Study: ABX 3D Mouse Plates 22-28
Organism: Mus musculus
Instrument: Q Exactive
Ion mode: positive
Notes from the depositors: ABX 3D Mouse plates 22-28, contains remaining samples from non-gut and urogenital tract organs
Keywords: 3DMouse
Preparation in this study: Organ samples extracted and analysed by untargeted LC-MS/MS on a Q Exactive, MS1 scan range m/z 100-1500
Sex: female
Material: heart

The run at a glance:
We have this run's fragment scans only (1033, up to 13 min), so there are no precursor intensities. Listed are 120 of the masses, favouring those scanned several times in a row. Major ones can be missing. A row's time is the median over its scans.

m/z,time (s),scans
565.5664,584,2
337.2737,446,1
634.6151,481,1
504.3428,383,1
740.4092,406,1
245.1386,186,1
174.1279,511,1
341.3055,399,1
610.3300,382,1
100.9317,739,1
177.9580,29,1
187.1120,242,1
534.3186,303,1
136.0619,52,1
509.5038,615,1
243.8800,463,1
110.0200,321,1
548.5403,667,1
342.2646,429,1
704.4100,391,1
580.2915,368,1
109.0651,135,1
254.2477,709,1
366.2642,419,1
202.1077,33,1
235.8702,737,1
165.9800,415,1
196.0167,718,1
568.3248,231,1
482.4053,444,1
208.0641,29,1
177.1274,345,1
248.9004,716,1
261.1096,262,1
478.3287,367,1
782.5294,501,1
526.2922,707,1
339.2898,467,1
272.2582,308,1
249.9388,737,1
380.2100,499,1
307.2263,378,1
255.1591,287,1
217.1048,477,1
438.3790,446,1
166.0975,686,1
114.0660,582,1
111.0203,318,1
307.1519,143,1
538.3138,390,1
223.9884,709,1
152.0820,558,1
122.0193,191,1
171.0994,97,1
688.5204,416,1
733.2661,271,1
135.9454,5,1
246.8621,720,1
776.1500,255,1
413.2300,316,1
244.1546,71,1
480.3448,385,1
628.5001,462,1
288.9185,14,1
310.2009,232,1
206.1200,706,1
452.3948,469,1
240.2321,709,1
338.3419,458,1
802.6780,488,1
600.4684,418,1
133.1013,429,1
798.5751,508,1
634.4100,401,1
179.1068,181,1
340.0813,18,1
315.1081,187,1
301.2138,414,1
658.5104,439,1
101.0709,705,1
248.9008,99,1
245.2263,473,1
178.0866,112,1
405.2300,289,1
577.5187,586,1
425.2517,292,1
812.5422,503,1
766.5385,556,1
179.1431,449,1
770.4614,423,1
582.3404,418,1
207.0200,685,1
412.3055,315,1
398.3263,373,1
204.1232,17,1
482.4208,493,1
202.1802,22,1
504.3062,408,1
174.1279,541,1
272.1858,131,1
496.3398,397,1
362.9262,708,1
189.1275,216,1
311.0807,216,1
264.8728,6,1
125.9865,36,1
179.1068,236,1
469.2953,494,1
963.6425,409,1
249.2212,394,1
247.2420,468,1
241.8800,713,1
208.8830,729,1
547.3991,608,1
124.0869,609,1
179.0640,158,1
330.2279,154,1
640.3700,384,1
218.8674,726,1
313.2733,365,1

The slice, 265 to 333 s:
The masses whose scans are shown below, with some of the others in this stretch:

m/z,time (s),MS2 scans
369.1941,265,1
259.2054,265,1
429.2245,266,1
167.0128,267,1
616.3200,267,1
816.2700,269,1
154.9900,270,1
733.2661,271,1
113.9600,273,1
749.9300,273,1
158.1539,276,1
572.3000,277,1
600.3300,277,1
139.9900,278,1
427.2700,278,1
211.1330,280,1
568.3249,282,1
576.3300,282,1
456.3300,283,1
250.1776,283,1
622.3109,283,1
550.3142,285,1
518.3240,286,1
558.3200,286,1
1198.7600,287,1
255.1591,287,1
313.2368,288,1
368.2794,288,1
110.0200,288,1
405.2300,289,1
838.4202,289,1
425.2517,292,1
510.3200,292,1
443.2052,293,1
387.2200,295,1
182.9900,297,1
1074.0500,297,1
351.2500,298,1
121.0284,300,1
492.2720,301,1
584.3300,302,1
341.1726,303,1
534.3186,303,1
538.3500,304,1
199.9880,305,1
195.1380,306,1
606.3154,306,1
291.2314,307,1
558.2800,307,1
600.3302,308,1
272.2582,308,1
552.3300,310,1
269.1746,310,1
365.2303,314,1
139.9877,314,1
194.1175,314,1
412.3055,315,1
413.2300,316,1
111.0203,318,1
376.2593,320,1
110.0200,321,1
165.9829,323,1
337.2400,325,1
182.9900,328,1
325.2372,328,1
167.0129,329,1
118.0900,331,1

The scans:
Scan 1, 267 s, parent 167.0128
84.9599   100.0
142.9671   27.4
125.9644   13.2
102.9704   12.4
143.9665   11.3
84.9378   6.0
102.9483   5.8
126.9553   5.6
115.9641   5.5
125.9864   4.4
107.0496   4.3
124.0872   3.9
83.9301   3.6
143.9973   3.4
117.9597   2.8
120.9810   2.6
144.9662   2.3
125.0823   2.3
Reads as inorganic or metal-containing ion. Confidence 0.80.

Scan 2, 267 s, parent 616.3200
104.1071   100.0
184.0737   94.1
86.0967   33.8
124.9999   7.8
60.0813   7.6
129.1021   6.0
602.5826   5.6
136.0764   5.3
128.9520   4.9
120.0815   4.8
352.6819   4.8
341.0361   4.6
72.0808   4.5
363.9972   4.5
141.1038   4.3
Tentative composition C28H52NNaO10P+. Another ion of the same compound would help confirm this. Confidence 0.57.
Peak formulas, by exact mass: 60.0813 C3H10N+; 72.0808 C4H10N+; 86.0967 C5H12N+; 104.1071 C5H14NO+; 120.0815 C8H10N+; 136.0764 C8H10NO+

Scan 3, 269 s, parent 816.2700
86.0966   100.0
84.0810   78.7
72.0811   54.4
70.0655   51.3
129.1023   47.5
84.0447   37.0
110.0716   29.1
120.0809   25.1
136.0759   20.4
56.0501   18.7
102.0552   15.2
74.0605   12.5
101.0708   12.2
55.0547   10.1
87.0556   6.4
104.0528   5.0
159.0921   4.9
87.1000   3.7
Low-mass fragments fit 136.0759 C8H10NO+, 129.1023 C6H13N2O+, 120.0809 C8H10N+, 110.0716 C5H8N3+, 102.0552 C4H8NO2+, 101.0708 C4H9N2O+, 87.0556 C3H7N2O+, 86.0966 C5H12N+, 84.0810 C5H10N+, 84.0447 C4H6NO+, 74.0605 C3H8NO+, 72.0811 C4H10N+, 70.0655 C4H8N+, 56.0501 C3H6N+, 55.0547 C4H7+. Possible markers: 136.0759 (tyrosine immonium), 120.0809 (phenylalanine immonium), 110.0716 (histidine immonium). Formula: undetermined. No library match.

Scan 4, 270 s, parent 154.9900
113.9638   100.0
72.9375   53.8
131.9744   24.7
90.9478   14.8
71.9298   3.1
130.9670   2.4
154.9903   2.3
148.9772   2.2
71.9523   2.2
Reads as inorganic or metal-containing ion. Confidence 0.80.

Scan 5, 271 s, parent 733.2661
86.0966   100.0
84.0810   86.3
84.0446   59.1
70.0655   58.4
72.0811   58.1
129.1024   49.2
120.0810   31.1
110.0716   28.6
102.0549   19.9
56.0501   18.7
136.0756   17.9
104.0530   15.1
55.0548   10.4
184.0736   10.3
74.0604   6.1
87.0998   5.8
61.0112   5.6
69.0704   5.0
Low-mass fragments fit 136.0756 C8H10NO+, 129.1024 C6H13N2O+, 120.0810 C8H10N+, 110.0716 C5H8N3+, 102.0549 C4H8NO2+, 86.0966 C5H12N+, 84.0810 C5H10N+, 84.0446 C4H6NO+, 74.0604 C3H8NO+, 72.0811 C4H10N+, 70.0655 C4H8N+, 69.0704 C5H9+, 56.0501 C3H6N+, 55.0548 C4H7+. Possible markers: 136.0756 (tyrosine immonium), 120.0810 (phenylalanine immonium), 110.0716 (histidine immonium). Formula: undetermined. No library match.

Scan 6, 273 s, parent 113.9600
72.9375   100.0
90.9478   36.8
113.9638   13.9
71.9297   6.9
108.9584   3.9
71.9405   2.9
Reads as inorganic or metal-containing ion. Confidence 0.80.

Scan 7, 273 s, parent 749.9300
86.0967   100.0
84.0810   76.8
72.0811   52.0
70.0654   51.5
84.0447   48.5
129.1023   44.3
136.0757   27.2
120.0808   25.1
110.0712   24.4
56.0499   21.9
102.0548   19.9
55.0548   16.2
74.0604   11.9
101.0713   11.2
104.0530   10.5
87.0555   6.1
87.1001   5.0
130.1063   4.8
Low-mass fragments fit 136.0757 C8H10NO+, 129.1023 C6H13N2O+, 120.0808 C8H10N+, 110.0712 C5H8N3+, 102.0548 C4H8NO2+, 101.0713 C4H9N2O+, 87.0555 C3H7N2O+, 86.0967 C5H12N+, 84.0810 C5H10N+, 84.0447 C4H6NO+, 74.0604 C3H8NO+, 72.0811 C4H10N+, 70.0654 C4H8N+, 56.0499 C3H6N+, 55.0548 C4H7+. Possible markers: 136.0757 (tyrosine immonium), 120.0808 (phenylalanine immonium), 110.0712 (histidine immonium). Formula: undetermined. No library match.

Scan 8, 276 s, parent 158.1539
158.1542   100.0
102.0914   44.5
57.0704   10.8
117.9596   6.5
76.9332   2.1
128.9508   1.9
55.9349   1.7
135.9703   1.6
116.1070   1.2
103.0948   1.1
Likely formula C9H19NO ([M+H]+, ion C9H20NO+). A better scan would help confirm this. Confidence 0.87.
Peak formulas, by exact mass: 57.0704 C4H9+; 102.0914 C5H12NO+ (C4H8 lost); 158.1542 C9H20NO+ (precursor)

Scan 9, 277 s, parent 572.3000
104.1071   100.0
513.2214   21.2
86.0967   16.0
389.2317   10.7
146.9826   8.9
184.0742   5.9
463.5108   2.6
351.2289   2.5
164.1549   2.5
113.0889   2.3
Low-mass fragments fit 104.1071 C5H14NO+, 86.0967 C5H12N+. Possible markers: 104.1071 (choline). Formula: undetermined. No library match.

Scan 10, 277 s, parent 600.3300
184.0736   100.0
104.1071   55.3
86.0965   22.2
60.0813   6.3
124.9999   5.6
Likely formula C30H50NO9P ([M+H]+, ion C30H51NO9P+). Confidence 0.73. Class: Glycerophospholipids.
Peak formulas, by exact mass: 60.0813 C3H10N+; 86.0965 C5H12N+; 104.1071 C5H14NO+; 124.9999 C2H6O4P+; 184.0736 C5H15NO4P+

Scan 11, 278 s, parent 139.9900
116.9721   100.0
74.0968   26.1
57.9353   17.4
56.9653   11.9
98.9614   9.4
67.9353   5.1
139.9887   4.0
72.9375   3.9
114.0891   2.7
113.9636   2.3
Reads as inorganic or metal-containing ion. Confidence 0.80.

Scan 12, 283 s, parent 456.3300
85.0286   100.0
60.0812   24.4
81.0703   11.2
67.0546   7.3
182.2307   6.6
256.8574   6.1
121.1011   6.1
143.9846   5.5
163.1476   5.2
[M+H]+ of CAR 18:2;O2, C25H45NO6 (rule-based lipid annotation).
Peak formulas, by exact mass: 60.0812 C3H10N+; 67.0546 C5H7+; 81.0703 C6H9+; 85.0286 C4H5O2+; 121.1011 C9H13+; 163.1476 C12H19+

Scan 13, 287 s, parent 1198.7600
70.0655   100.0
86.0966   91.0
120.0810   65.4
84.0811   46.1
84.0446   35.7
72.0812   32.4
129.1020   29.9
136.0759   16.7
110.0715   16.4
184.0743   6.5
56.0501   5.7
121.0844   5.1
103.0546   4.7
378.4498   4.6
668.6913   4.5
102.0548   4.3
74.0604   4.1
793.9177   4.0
Low-mass fragments fit 136.0759 C8H10NO+, 120.0810 C8H10N+, 110.0715 C5H8N3+, 86.0966 C5H12N+, 84.0811 C5H10N+, 84.0446 C4H6NO+, 72.0812 C4H10N+, 70.0655 C4H8N+, 56.0501 C3H6N+. Possible markers: 136.0759 (tyrosine immonium), 120.0810 (phenylalanine immonium), 110.0715 (histidine immonium). Formula: undetermined. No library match.

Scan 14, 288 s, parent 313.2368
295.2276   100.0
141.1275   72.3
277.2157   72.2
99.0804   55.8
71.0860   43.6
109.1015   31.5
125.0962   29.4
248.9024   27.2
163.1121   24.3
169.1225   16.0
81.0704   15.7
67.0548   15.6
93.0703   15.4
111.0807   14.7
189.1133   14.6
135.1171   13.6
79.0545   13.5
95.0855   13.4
Tentative composition C18H33O4+. Confidence 0.72.
Chance of each structure for C18H32O4 [M+H]+: CCCCCC(=O)CCCC(=O)CCCCCCCC(=O)O (in silico) (9%); not listed (91%)
Peak formulas, by exact mass: 67.0548 C5H7+; 71.0860 C5H11+; 79.0545 C6H7+; 81.0704 C6H9+; 93.0703 C7H9+; 95.0855 C7H11+; 99.0804 C6H11O+; 109.1015 C8H13+; 111.0807 C7H11O+; 125.0962 C8H13O+; 135.1171 C10H15+; 141.1275 C9H17O+; 163.1121 C11H15O+; 169.1225 C10H17O2+; 189.1133 C9H17O4+; 277.2157 C18H29O2+ (2 H2O lost); 295.2276 C18H31O3+ (H2O lost)

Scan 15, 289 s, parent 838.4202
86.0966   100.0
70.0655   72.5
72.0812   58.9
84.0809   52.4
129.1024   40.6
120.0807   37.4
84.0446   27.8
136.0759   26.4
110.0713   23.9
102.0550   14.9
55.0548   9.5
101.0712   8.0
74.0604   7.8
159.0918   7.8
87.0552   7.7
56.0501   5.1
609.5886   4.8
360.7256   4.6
Low-mass fragments fit 159.0918 C10H11N2+, 136.0759 C8H10NO+, 129.1024 C6H13N2O+, 120.0807 C8H10N+, 110.0713 C5H8N3+, 102.0550 C4H8NO2+, 101.0712 C4H9N2O+, 87.0552 C3H7N2O+, 86.0966 C5H12N+, 84.0809 C5H10N+, 84.0446 C4H6NO+, 74.0604 C3H8NO+, 72.0812 C4H10N+, 70.0655 C4H8N+, 56.0501 C3H6N+, 55.0548 C4H7+. Possible markers: 136.0759 (tyrosine immonium), 120.0807 (phenylalanine immonium), 110.0713 (histidine immonium). Formula: undetermined. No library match.

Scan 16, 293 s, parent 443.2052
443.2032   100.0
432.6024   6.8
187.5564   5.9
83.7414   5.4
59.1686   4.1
Tentative composition C23H32NaO7+. A better scan would help confirm this.

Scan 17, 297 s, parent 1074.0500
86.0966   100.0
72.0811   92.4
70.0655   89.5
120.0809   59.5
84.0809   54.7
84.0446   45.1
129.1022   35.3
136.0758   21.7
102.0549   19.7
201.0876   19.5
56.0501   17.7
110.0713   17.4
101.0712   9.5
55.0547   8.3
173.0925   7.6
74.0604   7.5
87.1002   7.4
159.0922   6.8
Low-mass fragments fit 173.0925 C7H13N2O3+, 159.0922 C10H11N2+, 136.0758 C8H10NO+, 129.1022 C6H13N2O+, 120.0809 C8H10N+, 110.0713 C5H8N3+, 102.0549 C4H8NO2+, 101.0712 C4H9N2O+, 86.0966 C5H12N+, 84.0809 C5H10N+, 84.0446 C4H6NO+, 74.0604 C3H8NO+, 72.0811 C4H10N+, 70.0655 C4H8N+, 56.0501 C3H6N+, 55.0547 C4H7+. Possible markers: 136.0758 (tyrosine immonium), 120.0809 (phenylalanine immonium), 110.0713 (histidine immonium). Formula: undetermined. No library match.

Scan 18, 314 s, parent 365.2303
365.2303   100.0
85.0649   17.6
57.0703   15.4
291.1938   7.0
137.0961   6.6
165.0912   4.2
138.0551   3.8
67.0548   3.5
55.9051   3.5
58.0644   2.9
Low-mass fragments fit 138.0551 C7H8NO2+, 137.0961 C9H13O+, 85.0649 C5H9O+, 67.0548 C5H7+, 57.0703 C4H9+. Formula: undetermined. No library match.

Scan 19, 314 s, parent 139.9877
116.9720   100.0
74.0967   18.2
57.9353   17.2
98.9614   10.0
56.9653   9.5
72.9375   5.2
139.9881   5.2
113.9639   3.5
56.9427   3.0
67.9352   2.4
Reads as inorganic or metal-containing ion. A better scan would help confirm this. Confidence 0.78.

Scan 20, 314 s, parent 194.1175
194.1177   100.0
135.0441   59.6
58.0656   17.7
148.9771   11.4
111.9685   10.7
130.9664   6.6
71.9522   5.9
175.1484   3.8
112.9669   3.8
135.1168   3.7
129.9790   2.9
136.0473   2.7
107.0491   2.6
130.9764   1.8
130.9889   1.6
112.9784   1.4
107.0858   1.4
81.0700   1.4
[M]+ of C11H16NO2; best candidate, uncertain: (4-carboxyphenyl)methyl-trimethylazanium, C[N+](C)(C)Cc1ccc(C(=O)O)cc1. Confidence 0.52.
Chance of each structure for C11H16NO2 [M]+: (4-carboxyphenyl)methyl-trimethylazanium, C[N+](C)(C)Cc1ccc(C(=O)O)cc1 (52%); not listed (48%)
Peak formulas, by exact mass: 58.0656 C3H8N+; 107.0491 C7H7O+ (C4H9NO lost); 135.0441 C8H7O2+ (C3H9N lost); 135.1168 C10H15+ (CHNO2 lost); 194.1177 C11H16NO2+ (precursor)

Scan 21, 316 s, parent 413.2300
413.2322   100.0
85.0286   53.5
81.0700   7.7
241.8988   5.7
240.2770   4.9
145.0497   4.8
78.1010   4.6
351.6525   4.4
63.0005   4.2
Tentative composition C23H34NaO5+. Confidence 0.58.
Chance of each structure for C23H34O5 [M+Na]+: C=C1C(=O)C23C4CC5C(C)(C)CCC(O)C5(C)C2CC(O)C1C3OC(C)(C)O4 (16%); C=C1C(=O)C23C4CC5C(C)(CO)CCCC5(C)C2CC(O)C1C3OC(C)(C)O4 (5%); not listed (79%)
Peak formulas, by exact mass: 81.0700 C6H9+; 85.0286 C4H5O2+; 145.0497 C6H9O4+; 413.2322 C23H34NaO5+ (precursor)

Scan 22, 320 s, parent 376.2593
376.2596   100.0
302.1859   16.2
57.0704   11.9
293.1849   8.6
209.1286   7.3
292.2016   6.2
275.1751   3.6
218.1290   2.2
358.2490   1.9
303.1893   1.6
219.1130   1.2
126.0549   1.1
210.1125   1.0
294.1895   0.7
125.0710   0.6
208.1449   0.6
[M+H]+ of C21H33N3O3, probably CC(C)(C)C(=O)Nc1cc(NC(=O)C(C)(C)C)cc(NC(=O)C(C)(C)C)c1. Confidence 0.75. Class: Benzene and substituted derivatives.
Chance of each structure for C21H33N3O3 [M+H]+: CC(C)(C)C(=O)Nc1cc(NC(=O)C(C)(C)C)cc(NC(=O)C(C)(C)C)c1 (75%); not listed (25%)
Peak formulas, by exact mass: 57.0704 C4H9+ from *C(C)(C)C; 126.0549 C6H8NO2+; 209.1286 C11H17N2O2+; 210.1125 C11H16NO3+; 218.1290 C12H16N3O+; 219.1130 C12H15N2O2+; 275.1751 C16H23N2O2+ from *c1cc(NC(=O)C(C)(C)C)cc(NC(=O)C(C)(C)C)c1; 292.2016 C16H26N3O2+ from *Nc1cc(NC(=O)C(C)(C)C)cc(NC(=O)C(C)(C)C)c1; 302.1859 C17H24N3O2+ (C4H10O lost); 358.2490 C21H32N3O2+ (H2O lost); 376.2596 C21H34N3O3+ (precursor)

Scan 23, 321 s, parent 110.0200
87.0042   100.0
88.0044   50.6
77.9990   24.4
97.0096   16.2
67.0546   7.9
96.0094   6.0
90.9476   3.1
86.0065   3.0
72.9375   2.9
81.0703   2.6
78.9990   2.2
Reads as inorganic or metal-containing ion. Confidence 0.91.

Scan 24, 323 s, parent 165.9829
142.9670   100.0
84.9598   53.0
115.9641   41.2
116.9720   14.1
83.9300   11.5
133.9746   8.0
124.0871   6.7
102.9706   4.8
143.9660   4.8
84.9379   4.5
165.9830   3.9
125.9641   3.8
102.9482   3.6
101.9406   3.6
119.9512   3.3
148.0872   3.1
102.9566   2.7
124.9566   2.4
Reads as inorganic or metal-containing ion. Confidence 0.80.

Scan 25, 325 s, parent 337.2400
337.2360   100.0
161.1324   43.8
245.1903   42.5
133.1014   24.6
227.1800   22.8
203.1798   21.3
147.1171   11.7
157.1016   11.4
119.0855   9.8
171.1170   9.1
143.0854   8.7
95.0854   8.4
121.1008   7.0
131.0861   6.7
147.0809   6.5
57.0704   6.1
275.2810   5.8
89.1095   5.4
Low-mass fragments fit 161.1324 C12H17+, 147.1171 C11H15+, 133.1014 C10H13+, 131.0861 C10H11+, 121.1008 C9H13+, 119.0855 C9H11+, 95.0854 C7H11+, 57.0704 C4H9+. Formula: undetermined. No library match.

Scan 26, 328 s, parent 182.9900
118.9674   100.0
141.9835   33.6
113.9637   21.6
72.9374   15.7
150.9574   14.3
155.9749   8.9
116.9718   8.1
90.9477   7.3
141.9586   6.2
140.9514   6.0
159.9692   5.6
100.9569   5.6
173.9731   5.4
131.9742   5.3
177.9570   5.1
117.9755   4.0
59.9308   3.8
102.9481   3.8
Reads as inorganic or metal-containing ion. Confidence 0.80.

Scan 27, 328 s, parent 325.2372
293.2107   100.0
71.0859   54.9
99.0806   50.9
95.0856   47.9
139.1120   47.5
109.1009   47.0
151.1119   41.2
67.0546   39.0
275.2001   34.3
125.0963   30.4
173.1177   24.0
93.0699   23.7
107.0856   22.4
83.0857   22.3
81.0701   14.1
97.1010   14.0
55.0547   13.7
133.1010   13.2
A weak lead: FA 18:3;O2 methyl ester, C19H32O4, [M+H]+. Confidence 0.52.
Peak formulas, by exact mass: 55.0547 C4H7+; 67.0546 C5H7+; 71.0859 C5H11+; 81.0701 C6H9+; 83.0857 C6H11+; 93.0699 C7H9+; 95.0856 C7H11+; 97.1010 C7H13+; 99.0806 C6H11O+; 107.0856 C8H11+; 109.1009 C8H13+; 125.0963 C8H13O+; 133.1010 C10H13+; 139.1120 C9H15O+; 151.1119 C10H15O+; 173.1177 C9H17O3+; 275.2001 C18H27O2+; 293.2107 C18H29O3+ (CH4O lost)

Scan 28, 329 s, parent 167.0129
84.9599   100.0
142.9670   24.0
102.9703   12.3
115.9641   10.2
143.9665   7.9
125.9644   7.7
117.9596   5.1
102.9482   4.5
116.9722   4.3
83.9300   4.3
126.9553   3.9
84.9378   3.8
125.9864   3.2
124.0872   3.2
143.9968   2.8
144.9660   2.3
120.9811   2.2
Reads as inorganic or metal-containing ion. Confidence 0.80.

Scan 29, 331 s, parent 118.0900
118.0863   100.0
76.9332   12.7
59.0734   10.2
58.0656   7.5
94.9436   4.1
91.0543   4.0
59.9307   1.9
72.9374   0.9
Formula: undetermined. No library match.

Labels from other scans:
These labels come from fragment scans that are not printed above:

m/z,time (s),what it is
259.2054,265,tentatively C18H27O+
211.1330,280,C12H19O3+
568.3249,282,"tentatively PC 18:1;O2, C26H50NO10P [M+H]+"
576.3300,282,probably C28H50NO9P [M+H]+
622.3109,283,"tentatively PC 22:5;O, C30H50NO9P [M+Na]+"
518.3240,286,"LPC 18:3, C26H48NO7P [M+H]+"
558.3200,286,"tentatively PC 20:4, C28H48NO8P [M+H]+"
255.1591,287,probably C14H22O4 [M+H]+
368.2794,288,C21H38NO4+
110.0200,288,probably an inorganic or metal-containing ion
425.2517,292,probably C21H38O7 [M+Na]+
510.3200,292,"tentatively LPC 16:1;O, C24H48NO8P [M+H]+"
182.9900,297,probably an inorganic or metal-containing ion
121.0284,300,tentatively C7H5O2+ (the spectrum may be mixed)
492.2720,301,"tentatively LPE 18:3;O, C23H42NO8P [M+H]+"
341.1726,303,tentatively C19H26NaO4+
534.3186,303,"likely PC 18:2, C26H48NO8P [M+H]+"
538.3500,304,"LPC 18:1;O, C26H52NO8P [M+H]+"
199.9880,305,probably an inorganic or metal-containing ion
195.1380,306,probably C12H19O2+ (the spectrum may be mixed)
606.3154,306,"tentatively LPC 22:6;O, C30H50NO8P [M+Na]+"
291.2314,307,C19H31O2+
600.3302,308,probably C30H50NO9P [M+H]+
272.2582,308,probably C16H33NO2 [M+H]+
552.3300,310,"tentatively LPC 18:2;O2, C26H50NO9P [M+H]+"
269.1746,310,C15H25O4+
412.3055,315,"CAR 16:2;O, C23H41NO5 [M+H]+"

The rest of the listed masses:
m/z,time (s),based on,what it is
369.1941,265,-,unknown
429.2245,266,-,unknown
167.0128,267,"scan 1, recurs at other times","probably an inorganic or metal-containing ion (perhaps background, or a peak's tail)"
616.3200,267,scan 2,tentatively C28H52NNaO10P+
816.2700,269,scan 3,unknown
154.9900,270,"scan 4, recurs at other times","probably an inorganic or metal-containing ion (perhaps background, or a peak's tail)"
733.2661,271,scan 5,unknown
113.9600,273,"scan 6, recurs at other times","probably an inorganic or metal-containing ion (perhaps background, or a peak's tail)"
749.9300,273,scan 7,unknown
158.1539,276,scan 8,probably C9H19NO [M+H]+
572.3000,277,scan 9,unknown
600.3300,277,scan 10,probably C30H50NO9P [M+H]+
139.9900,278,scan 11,probably an inorganic or metal-containing ion
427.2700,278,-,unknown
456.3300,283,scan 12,"CAR 18:2;O2, C25H45NO6 [M+H]+"
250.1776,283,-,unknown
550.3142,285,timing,probably [M+H-H2O]+ of the molecule that gives 568.3249 (tentatively PC 18:1;O2)
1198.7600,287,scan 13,unknown
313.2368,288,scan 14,tentatively C18H33O4+
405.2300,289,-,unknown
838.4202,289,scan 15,unknown
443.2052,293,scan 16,tentatively C23H32NaO7+
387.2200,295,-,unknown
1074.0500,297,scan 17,unknown
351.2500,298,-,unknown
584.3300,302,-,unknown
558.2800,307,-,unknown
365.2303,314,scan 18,unknown
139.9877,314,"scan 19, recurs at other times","probably an inorganic or metal-containing ion (perhaps background, or a peak's tail)"
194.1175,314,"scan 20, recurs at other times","tentatively (4-carboxyphenyl)methyl-trimethylazanium, C11H16NO2 [M]+, usually a lab contaminant (perhaps background, or a peak's tail)"
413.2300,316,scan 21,tentatively C23H34NaO5+
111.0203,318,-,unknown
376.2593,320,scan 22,"likely CC(C)(C)C(=O)Nc1cc(NC(=O)C(C)(C)C)cc(NC(=O)C(C)(C)C)c1, C21H33N3O3 [M+H]+, usually a lab contaminant"
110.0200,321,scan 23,probably an inorganic or metal-containing ion
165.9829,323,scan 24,probably an inorganic or metal-containing ion
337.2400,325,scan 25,unknown
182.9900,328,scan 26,probably an inorganic or metal-containing ion
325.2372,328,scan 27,"tentatively FA 18:3;O2 methyl ester, C19H32O4 [M+H]+"
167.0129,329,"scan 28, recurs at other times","probably an inorganic or metal-containing ion (perhaps background, or a peak's tail)"
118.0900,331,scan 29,unknown

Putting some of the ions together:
- At 282 s, 2 masses probably come from one molecule, tentatively PC 18:1;O2 (C26H50NO10P): 568.3249 [M+H]+ and 550.3142 [M+H-H2O]+.